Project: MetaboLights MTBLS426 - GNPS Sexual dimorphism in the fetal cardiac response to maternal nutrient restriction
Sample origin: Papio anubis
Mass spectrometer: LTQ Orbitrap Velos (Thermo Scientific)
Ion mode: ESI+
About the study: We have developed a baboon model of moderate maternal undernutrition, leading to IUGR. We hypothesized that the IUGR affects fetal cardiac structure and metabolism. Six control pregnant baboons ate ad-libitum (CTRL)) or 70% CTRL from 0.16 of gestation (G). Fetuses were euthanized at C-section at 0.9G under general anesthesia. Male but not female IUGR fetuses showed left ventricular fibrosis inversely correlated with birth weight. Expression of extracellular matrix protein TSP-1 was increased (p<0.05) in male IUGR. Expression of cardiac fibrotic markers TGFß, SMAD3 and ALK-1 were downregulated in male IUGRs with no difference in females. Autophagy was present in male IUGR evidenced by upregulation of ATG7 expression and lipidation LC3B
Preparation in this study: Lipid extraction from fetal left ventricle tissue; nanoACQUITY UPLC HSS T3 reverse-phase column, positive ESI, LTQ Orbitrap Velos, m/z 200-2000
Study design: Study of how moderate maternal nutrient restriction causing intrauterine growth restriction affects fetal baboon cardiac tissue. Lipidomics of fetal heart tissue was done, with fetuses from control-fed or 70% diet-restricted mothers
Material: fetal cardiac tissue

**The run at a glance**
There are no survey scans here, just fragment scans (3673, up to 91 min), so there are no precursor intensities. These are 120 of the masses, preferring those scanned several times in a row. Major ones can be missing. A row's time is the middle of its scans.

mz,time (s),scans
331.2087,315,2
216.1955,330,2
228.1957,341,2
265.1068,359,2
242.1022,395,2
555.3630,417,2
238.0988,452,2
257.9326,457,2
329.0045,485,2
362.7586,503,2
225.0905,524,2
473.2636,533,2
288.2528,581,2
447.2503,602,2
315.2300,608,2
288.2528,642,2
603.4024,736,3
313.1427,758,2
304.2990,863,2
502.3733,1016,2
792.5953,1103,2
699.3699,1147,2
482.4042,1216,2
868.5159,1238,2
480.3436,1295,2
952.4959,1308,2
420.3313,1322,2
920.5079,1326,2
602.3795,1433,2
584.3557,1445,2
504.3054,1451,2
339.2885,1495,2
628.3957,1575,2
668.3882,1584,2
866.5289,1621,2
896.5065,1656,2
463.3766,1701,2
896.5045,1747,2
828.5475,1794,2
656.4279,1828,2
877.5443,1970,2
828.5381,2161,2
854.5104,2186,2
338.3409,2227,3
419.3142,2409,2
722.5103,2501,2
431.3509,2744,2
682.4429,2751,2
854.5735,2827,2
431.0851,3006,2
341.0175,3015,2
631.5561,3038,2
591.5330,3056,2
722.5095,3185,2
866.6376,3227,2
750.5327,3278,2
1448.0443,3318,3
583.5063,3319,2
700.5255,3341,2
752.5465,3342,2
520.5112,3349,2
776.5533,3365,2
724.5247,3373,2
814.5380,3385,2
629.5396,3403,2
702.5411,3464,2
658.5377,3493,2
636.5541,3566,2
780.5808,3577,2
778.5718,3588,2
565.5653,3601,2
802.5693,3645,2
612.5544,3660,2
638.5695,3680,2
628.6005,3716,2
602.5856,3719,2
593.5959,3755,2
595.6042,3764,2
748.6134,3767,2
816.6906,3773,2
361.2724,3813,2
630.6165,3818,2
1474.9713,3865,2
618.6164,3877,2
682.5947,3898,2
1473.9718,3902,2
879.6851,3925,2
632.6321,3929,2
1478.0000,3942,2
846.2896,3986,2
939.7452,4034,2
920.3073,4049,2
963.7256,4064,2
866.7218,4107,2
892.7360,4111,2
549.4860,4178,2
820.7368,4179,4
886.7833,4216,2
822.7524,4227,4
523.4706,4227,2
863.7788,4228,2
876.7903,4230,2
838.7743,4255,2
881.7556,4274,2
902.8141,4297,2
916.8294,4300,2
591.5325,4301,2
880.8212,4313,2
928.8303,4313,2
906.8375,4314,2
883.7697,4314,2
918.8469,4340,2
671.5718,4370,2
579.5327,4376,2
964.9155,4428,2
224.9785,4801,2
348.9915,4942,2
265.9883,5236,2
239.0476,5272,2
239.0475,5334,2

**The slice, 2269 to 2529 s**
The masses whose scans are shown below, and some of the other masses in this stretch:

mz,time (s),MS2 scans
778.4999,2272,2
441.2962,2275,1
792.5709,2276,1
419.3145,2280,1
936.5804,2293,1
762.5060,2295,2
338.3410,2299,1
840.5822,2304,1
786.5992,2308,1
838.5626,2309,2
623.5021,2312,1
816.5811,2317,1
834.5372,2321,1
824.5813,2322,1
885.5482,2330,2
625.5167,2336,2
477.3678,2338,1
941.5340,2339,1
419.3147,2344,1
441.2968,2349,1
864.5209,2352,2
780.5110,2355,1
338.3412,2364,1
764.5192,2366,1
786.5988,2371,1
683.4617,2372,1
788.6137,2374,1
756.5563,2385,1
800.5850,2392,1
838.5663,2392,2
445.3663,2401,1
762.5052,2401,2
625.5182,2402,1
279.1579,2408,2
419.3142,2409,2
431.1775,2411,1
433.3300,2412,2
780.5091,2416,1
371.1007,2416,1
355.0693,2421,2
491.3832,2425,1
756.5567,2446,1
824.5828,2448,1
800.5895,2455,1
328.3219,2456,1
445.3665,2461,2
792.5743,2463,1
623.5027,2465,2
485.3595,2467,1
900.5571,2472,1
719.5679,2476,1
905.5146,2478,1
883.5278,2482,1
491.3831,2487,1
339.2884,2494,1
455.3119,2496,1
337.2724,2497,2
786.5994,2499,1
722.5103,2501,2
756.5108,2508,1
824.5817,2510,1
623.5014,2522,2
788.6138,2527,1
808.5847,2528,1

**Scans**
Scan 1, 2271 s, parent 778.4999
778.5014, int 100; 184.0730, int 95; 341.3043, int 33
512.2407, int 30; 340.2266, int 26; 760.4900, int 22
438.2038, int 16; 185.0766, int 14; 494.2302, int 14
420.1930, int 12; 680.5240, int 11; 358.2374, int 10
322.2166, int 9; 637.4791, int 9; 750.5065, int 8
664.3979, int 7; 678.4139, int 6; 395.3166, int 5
Tentative composition C43H73NO9P+.
Assigned peaks: 778.5014: C43H73NO9P+ (precursor); 760.4900: C43H71NO8P+ loss of H2O; 750.5065: C42H73NO8P+ loss of CO; 680.5240: C43H70NO5+ loss of H3PO4; 678.4139: C37H61NO8P+; 664.3979: C36H59NO8P+; 512.2407: C25H39NO8P+; 494.2302: C25H37NO7P+; 438.2038: C22H33NO6P+; 420.1930: C22H31NO5P+; 395.3166: C24H43O4+; 358.2374: C22H32NO3+; 341.3043: C21H41O3+; 340.2266: C22H30NO2+; 322.2166: C22H28NO+; 184.0730: C5H15NO4P+

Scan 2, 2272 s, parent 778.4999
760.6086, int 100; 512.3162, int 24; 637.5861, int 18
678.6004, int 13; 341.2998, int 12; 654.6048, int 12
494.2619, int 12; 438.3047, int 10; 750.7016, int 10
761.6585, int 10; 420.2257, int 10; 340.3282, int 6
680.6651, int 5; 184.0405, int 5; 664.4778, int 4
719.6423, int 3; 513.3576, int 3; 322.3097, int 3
Tentative composition C43H73NO9P+. This scan alone may not settle the call. Some main peaks are unassigned, so the spectrum may be mixed.

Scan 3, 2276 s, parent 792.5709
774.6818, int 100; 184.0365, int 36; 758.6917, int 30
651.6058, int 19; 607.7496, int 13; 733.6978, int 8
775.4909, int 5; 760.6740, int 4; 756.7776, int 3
Tentative composition C42H83NO10P+. Some main peaks are unassigned, so the spectrum may be mixed.

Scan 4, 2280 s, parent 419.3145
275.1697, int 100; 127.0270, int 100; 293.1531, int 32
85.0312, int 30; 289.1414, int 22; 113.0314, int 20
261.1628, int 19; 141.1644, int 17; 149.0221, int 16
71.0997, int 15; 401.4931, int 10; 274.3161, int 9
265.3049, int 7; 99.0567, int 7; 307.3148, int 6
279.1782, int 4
Tentative composition C26H43O4+. Some main peaks are unassigned, so the spectrum may be mixed.

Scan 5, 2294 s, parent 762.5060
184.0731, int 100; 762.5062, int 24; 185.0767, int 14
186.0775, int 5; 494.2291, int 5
Tentative composition C41H74NNaO8P+.
Assigned peaks: 762.5062: C41H74NNaO8P+ (precursor); 494.2291: C23H38NNaO7P+

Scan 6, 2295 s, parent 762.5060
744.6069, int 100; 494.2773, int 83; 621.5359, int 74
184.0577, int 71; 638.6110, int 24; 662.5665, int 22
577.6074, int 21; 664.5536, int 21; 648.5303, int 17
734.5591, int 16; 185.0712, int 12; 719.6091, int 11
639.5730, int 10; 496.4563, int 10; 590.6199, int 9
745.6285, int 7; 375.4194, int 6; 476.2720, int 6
Tentative composition C41H74NNaO8P+. This scan alone may not settle the call.

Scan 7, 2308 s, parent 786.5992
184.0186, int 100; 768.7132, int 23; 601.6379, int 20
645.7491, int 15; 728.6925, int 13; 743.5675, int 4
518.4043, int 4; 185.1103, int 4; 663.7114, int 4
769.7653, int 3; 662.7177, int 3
Tentative composition C44H85NO8P+. Some main peaks are unassigned, so the spectrum may be mixed.

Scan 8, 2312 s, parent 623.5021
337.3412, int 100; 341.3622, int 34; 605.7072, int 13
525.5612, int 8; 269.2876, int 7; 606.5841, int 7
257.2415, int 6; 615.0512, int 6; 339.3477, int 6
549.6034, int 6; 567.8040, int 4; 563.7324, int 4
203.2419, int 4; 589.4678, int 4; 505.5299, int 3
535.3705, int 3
Composition C41H67O4+; not identified further. This scan alone may not settle the call. Some main peaks are unassigned, so the spectrum may be mixed.

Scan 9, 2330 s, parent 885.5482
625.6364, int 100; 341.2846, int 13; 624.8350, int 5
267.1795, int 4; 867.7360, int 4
Tentative composition C47H82O13P+. This scan alone may not settle the call. Some main peaks are unassigned, so the spectrum may be mixed.

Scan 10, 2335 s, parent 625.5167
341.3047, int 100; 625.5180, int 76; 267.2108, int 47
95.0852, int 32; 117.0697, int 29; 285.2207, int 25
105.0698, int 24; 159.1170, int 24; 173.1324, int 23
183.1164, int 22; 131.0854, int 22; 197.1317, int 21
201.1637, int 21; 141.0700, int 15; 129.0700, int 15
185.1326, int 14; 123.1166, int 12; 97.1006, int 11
C41H69O4+; most likely C41H70O5 as [M+H-H2O]+. No structure assigned. Class: Glycerolipids.
Assigned peaks: 625.5180: C41H69O4+ (precursor); 341.3047: C21H41O3+; 285.2207: C20H29O+; 267.2108: C20H27+; 201.1637: C15H21+; 197.1317: C15H17+; 185.1326: C14H17+; 183.1164: C14H15+; 173.1324: C13H17+; 159.1170: C12H15+; 141.0700: C11H9+; 131.0854: C10H11+; 129.0700: C10H9+; 123.1166: C9H15+; 117.0697: C9H9+; 105.0698: C8H9+; 97.1006: C7H13+; 95.0852: C7H11+

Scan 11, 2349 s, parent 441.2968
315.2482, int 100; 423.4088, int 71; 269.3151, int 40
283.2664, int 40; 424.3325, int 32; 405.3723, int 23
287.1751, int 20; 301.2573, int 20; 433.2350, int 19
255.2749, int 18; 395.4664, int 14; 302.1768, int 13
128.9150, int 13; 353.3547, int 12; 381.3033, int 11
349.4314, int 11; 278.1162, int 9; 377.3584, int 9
Tentative composition C26H42NaO4+. This ion alone may not settle the call. Some main peaks are unassigned, so the spectrum may be mixed.

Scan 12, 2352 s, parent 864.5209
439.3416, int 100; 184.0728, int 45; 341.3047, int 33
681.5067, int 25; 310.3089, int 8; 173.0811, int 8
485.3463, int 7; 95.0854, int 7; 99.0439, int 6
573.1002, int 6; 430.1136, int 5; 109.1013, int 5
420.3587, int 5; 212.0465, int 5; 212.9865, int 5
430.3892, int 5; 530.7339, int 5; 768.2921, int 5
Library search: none. No formula scored well. Small ions: 109.1013 C8H13+, 95.0854 C7H11+.

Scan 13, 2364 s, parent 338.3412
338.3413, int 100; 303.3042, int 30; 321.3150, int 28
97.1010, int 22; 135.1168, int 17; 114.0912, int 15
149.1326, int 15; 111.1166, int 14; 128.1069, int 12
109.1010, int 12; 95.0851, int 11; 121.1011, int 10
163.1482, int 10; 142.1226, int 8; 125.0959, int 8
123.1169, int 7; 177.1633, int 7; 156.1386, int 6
C22H44NO+; most likely C22H43NO as [M+H]+. No structure assigned.
Assigned peaks: 338.3413: C22H44NO+ (precursor); 321.3150: C22H41O+ loss of NH3; 303.3042: C22H39+ loss of H2O + NH3; 177.1633: C13H21+; 163.1482: C12H19+; 156.1386: C9H18NO+; 149.1326: C11H17+; 142.1226: C8H16NO+; 135.1168: C10H15+; 128.1069: C7H14NO+; 125.0959: C8H13O+; 123.1169: C9H15+; 121.1011: C9H13+; 114.0912: C6H12NO+; 111.1166: C8H15+; 109.1010: C8H13+; 97.1010: C7H13+; 95.0851: C7H11+

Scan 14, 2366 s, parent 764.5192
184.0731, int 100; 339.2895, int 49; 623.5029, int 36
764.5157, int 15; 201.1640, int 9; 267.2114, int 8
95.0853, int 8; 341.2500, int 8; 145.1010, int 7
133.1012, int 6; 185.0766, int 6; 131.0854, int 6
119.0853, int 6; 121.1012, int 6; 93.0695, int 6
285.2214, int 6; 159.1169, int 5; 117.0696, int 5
Composition C43H75NO8P+; not identified further.
Assigned peaks: 764.5157: C43H75NO8P+ (precursor); 623.5029: C41H67O4+; 339.2895: C21H39O3+; 285.2214: C20H29O+; 267.2114: C20H27+; 201.1640: C15H21+; 184.0731: C5H15NO4P+; 159.1169: C12H15+; 145.1010: C11H13+; 133.1012: C10H13+; 131.0854: C10H11+; 121.1012: C9H13+; 119.0853: C9H11+; 117.0696: C9H9+; 95.0853: C7H11+; 93.0695: C7H9+

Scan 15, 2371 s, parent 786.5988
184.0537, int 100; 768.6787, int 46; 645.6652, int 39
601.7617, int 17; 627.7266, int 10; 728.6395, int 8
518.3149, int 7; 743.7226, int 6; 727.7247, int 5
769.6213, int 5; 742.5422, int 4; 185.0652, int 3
Tentative composition C44H85NO8P+. Some main peaks are unassigned, so the spectrum may be mixed.

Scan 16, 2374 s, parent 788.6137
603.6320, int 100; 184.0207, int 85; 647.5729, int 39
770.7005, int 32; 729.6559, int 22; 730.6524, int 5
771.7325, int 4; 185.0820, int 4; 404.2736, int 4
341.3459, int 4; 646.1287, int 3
Probably PC 36:1, C44H86NO8P, as [M+H]+.
Assigned peaks: 647.5729: C38H80O5P+

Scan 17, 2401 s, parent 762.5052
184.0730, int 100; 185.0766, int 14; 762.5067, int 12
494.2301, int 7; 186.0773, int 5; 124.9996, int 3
Tentative composition C43H73NO8P+. Class: Glycerophospholipids.
Assigned peaks: 762.5067: C43H73NO8P+ (precursor); 494.2301: C25H37NO7P+; 184.0730: C5H15NO4P+

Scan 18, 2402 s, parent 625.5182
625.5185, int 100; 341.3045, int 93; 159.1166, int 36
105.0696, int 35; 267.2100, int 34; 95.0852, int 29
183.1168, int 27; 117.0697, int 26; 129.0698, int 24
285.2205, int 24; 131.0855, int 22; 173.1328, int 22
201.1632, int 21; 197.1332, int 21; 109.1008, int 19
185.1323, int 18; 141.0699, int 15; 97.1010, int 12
Tentative composition C41H69O4+.
Assigned peaks: 625.5185: C41H69O4+ (precursor); 341.3045: C21H41O3+; 285.2205: C20H29O+; 267.2100: C20H27+; 201.1632: C15H21+; 197.1332: C15H17+; 185.1323: C14H17+; 183.1168: C14H15+; 173.1328: C13H17+; 159.1166: C12H15+; 141.0699: C11H9+; 131.0855: C10H11+; 129.0698: C10H9+; 117.0697: C9H9+; 109.1008: C8H13+; 105.0696: C8H9+; 97.1010: C7H13+; 95.0852: C7H11+

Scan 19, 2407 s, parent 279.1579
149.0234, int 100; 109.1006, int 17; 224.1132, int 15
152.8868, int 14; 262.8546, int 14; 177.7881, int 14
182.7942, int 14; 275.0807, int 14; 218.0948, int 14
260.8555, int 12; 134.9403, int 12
C16H23O4+; most likely C16H22O4 as [M+H]+. No structure assigned.

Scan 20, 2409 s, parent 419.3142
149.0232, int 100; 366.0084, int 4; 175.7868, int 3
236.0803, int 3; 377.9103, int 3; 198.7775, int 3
C26H43O4+; most likely C26H42O4 as [M+H]+. No structure assigned.
Assigned peaks: 149.0232: C8H5O3+

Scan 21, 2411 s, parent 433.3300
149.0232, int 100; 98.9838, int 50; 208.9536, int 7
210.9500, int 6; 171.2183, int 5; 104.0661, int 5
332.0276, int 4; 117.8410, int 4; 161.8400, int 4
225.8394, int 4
Tentative composition C27H45O4+.
Structure candidates for C27H44O4 [M+H]+, most likely first: 0.16 2-O-decyl 1-O-nonyl benzene-1,2-dicarboxylate, CCCCCCCCCCOC(=O)c1ccccc1C(=O)OCCCCCCCCC; 0.84 other
Assigned peaks: 149.0232: C8H5O3+

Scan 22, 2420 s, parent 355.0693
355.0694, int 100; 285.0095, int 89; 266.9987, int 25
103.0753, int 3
Likely siloxane background ion.

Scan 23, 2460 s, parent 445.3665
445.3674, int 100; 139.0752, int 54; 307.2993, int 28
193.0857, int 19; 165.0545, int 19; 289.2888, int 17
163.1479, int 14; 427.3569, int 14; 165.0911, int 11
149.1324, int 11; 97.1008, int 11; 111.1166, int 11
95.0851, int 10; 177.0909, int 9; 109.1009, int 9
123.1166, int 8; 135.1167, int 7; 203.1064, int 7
Composition C29H49O3+; not identified further.
Assigned peaks: 445.3674: C29H49O3+ (precursor); 427.3569: C29H47O2+ loss of H2O; 307.2993: C21H39O+; 289.2888: C21H37+; 203.1064: C13H15O2+; 193.0857: C11H13O3+; 177.0909: C11H13O2+; 165.0911: C10H13O2+; 165.0545: C9H9O3+; 163.1479: C12H19+; 149.1324: C11H17+; 139.0752: C8H11O2+; 135.1167: C10H15+; 123.1166: C9H15+; 111.1166: C8H15+; 109.1009: C8H13+; 97.1008: C7H13+; 95.0851: C7H11+

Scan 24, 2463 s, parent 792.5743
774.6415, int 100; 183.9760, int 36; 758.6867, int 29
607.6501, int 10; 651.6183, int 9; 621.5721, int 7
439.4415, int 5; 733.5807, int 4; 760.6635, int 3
Tentative composition C42H83NO10P+. Some main peaks are unassigned, so the spectrum may be mixed.

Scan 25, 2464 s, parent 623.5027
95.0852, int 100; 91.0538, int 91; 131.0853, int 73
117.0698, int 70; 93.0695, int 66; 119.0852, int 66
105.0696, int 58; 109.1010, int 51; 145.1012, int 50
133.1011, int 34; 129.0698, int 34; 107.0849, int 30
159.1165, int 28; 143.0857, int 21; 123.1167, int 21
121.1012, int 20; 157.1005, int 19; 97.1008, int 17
C41H67O4+; most likely C41H68O5 as [M+H-H2O]+. No structure assigned.
Assigned peaks: 159.1165: C12H15+; 157.1005: C12H13+; 145.1012: C11H13+; 143.0857: C11H11+; 133.1011: C10H13+; 131.0853: C10H11+; 129.0698: C10H9+; 123.1167: C9H15+; 121.1012: C9H13+; 119.0852: C9H11+; 117.0698: C9H9+; 109.1010: C8H13+; 107.0849: C8H11+; 105.0696: C8H9+; 97.1008: C7H13+; 95.0852: C7H11+; 93.0695: C7H9+; 91.0538: C7H7+

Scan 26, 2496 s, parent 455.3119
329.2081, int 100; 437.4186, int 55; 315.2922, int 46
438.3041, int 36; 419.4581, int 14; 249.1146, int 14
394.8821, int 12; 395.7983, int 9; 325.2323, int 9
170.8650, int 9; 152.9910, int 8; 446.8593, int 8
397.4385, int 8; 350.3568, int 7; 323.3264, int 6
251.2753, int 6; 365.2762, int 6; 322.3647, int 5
Tentative composition C27H44NaO4+.

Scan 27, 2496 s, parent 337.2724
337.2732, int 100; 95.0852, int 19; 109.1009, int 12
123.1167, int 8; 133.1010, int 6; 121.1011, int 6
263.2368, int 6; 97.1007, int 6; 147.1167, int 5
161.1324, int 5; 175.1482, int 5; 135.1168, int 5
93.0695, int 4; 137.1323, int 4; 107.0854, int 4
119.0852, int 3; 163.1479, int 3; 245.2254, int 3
Composition C21H37O3+; not identified further.
Assigned peaks: 337.2732: C21H37O3+ (precursor); 263.2368: C18H31O+ loss of C3H6O2; 245.2254: C18H29+ loss of C3H8O3; 175.1482: C13H19+; 163.1479: C12H19+; 161.1324: C12H17+; 147.1167: C11H15+; 137.1323: C10H17+; 135.1168: C10H15+; 133.1010: C10H13+; 123.1167: C9H15+; 121.1011: C9H13+; 119.0852: C9H11+; 109.1009: C8H13+; 107.0854: C8H11+; 97.1007: C7H13+; 95.0852: C7H11+; 93.0695: C7H9+

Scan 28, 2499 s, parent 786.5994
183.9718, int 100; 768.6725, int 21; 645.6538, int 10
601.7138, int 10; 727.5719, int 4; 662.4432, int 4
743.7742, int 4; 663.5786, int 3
Tentative composition C44H85NO8P+. Some main peaks are unassigned, so the spectrum may be mixed.

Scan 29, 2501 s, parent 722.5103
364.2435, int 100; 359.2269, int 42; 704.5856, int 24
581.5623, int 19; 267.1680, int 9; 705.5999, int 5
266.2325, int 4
Composition C41H73NO7P+; not identified further. This scan alone may not settle the call.

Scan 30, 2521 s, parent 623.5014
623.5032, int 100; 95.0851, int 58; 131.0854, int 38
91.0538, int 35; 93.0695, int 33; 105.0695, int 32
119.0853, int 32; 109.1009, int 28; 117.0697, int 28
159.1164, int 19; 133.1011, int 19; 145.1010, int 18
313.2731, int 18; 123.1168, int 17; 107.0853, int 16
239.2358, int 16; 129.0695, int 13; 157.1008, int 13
C41H67O4+; most likely C41H68O5 as [M+H-H2O]+. No structure assigned. Class: Glycerolipids.
Assigned peaks: 623.5032: C41H67O4+ (precursor); 313.2731: C19H37O3+; 239.2358: C16H31O+; 159.1164: C12H15+; 157.1008: C12H13+; 145.1010: C11H13+; 133.1011: C10H13+; 131.0854: C10H11+; 129.0695: C10H9+; 123.1168: C9H15+; 119.0853: C9H11+; 117.0697: C9H9+; 109.1009: C8H13+; 107.0853: C8H11+; 105.0695: C8H9+; 95.0851: C7H11+; 93.0695: C7H9+; 91.0538: C7H7+

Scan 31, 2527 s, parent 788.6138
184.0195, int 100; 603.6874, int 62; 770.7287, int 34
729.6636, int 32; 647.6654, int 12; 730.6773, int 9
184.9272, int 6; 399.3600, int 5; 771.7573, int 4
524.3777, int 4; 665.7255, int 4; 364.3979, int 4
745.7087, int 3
Tentative composition C44H87NO8P+. Some main peaks are unassigned, so the spectrum may be mixed.

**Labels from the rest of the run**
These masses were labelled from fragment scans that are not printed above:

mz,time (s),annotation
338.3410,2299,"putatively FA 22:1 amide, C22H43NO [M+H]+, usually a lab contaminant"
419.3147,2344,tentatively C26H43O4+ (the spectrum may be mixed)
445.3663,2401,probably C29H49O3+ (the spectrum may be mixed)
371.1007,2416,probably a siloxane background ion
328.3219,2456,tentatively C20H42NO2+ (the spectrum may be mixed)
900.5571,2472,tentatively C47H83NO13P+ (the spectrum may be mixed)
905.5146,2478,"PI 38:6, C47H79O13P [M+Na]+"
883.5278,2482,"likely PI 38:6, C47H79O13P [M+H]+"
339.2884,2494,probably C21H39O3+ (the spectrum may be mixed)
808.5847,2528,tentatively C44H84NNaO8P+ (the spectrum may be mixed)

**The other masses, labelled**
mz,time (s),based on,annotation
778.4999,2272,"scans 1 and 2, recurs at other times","tentatively C43H73NO9P+ (perhaps background, or a peak's tail)"
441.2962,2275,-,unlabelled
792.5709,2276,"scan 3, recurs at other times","tentatively C42H83NO10P+ (the spectrum may be mixed) (perhaps background, or a peak's tail)"
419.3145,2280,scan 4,tentatively C26H43O4+ (the spectrum may be mixed)
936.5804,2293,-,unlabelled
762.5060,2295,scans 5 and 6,tentatively C41H74NNaO8P+
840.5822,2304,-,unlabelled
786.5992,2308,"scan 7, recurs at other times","tentatively C44H85NO8P+ (the spectrum may be mixed) (perhaps background, or a peak's tail)"
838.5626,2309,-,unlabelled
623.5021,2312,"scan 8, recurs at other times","probably C41H67O4+ (the spectrum may be mixed) (perhaps background, or a peak's tail)"
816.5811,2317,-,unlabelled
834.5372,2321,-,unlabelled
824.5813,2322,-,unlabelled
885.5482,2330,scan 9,tentatively C47H82O13P+ (the spectrum may be mixed)
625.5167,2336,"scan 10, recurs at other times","probably C41H70O5 [M+H-H2O]+ (perhaps background, or a peak's tail)"
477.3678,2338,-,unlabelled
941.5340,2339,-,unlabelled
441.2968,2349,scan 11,tentatively C26H42NaO4+ (the spectrum may be mixed)
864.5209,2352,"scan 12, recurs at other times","unlabelled (perhaps background, or a peak's tail)"
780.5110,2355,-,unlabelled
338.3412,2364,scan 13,probably C22H43NO [M+H]+
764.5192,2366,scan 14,C43H75NO8P+
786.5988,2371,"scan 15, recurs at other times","tentatively C44H85NO8P+ (the spectrum may be mixed) (perhaps background, or a peak's tail)"
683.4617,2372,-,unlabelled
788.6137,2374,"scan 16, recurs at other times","likely PC 36:1, C44H86NO8P [M+H]+ (perhaps background, or a peak's tail)"
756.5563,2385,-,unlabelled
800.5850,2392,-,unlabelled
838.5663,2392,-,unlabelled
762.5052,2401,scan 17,tentatively C43H73NO8P+
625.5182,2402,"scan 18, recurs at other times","tentatively C41H69O4+ (perhaps background, or a peak's tail)"
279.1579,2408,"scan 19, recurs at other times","probably C16H22O4 [M+H]+ (perhaps background, or a peak's tail)"
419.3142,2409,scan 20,probably C26H42O4 [M+H]+
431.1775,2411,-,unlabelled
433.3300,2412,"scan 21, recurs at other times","tentatively C27H45O4+ (perhaps background, or a peak's tail)"
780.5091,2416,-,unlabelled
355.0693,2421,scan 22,probably a siloxane background ion
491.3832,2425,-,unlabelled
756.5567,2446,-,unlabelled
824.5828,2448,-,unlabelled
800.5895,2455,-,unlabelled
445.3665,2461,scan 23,C29H49O3+
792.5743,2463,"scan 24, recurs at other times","tentatively C42H83NO10P+ (the spectrum may be mixed) (perhaps background, or a peak's tail)"
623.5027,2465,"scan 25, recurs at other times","probably C41H68O5 [M+H-H2O]+ (perhaps background, or a peak's tail)"
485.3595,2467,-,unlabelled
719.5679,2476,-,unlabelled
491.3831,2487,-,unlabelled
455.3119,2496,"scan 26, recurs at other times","tentatively C27H44NaO4+ (perhaps background, or a peak's tail)"
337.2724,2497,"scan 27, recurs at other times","C21H37O3+ (perhaps background, or a peak's tail)"
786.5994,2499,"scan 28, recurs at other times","tentatively C44H85NO8P+ (the spectrum may be mixed) (perhaps background, or a peak's tail)"
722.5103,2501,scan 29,probably C41H73NO7P+
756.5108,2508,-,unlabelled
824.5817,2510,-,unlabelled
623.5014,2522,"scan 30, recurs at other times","probably C41H68O5 [M+H-H2O]+ (perhaps background, or a peak's tail)"
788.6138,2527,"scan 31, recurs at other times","tentatively C44H87NO8P+ (the spectrum may be mixed) (perhaps background, or a peak's tail)"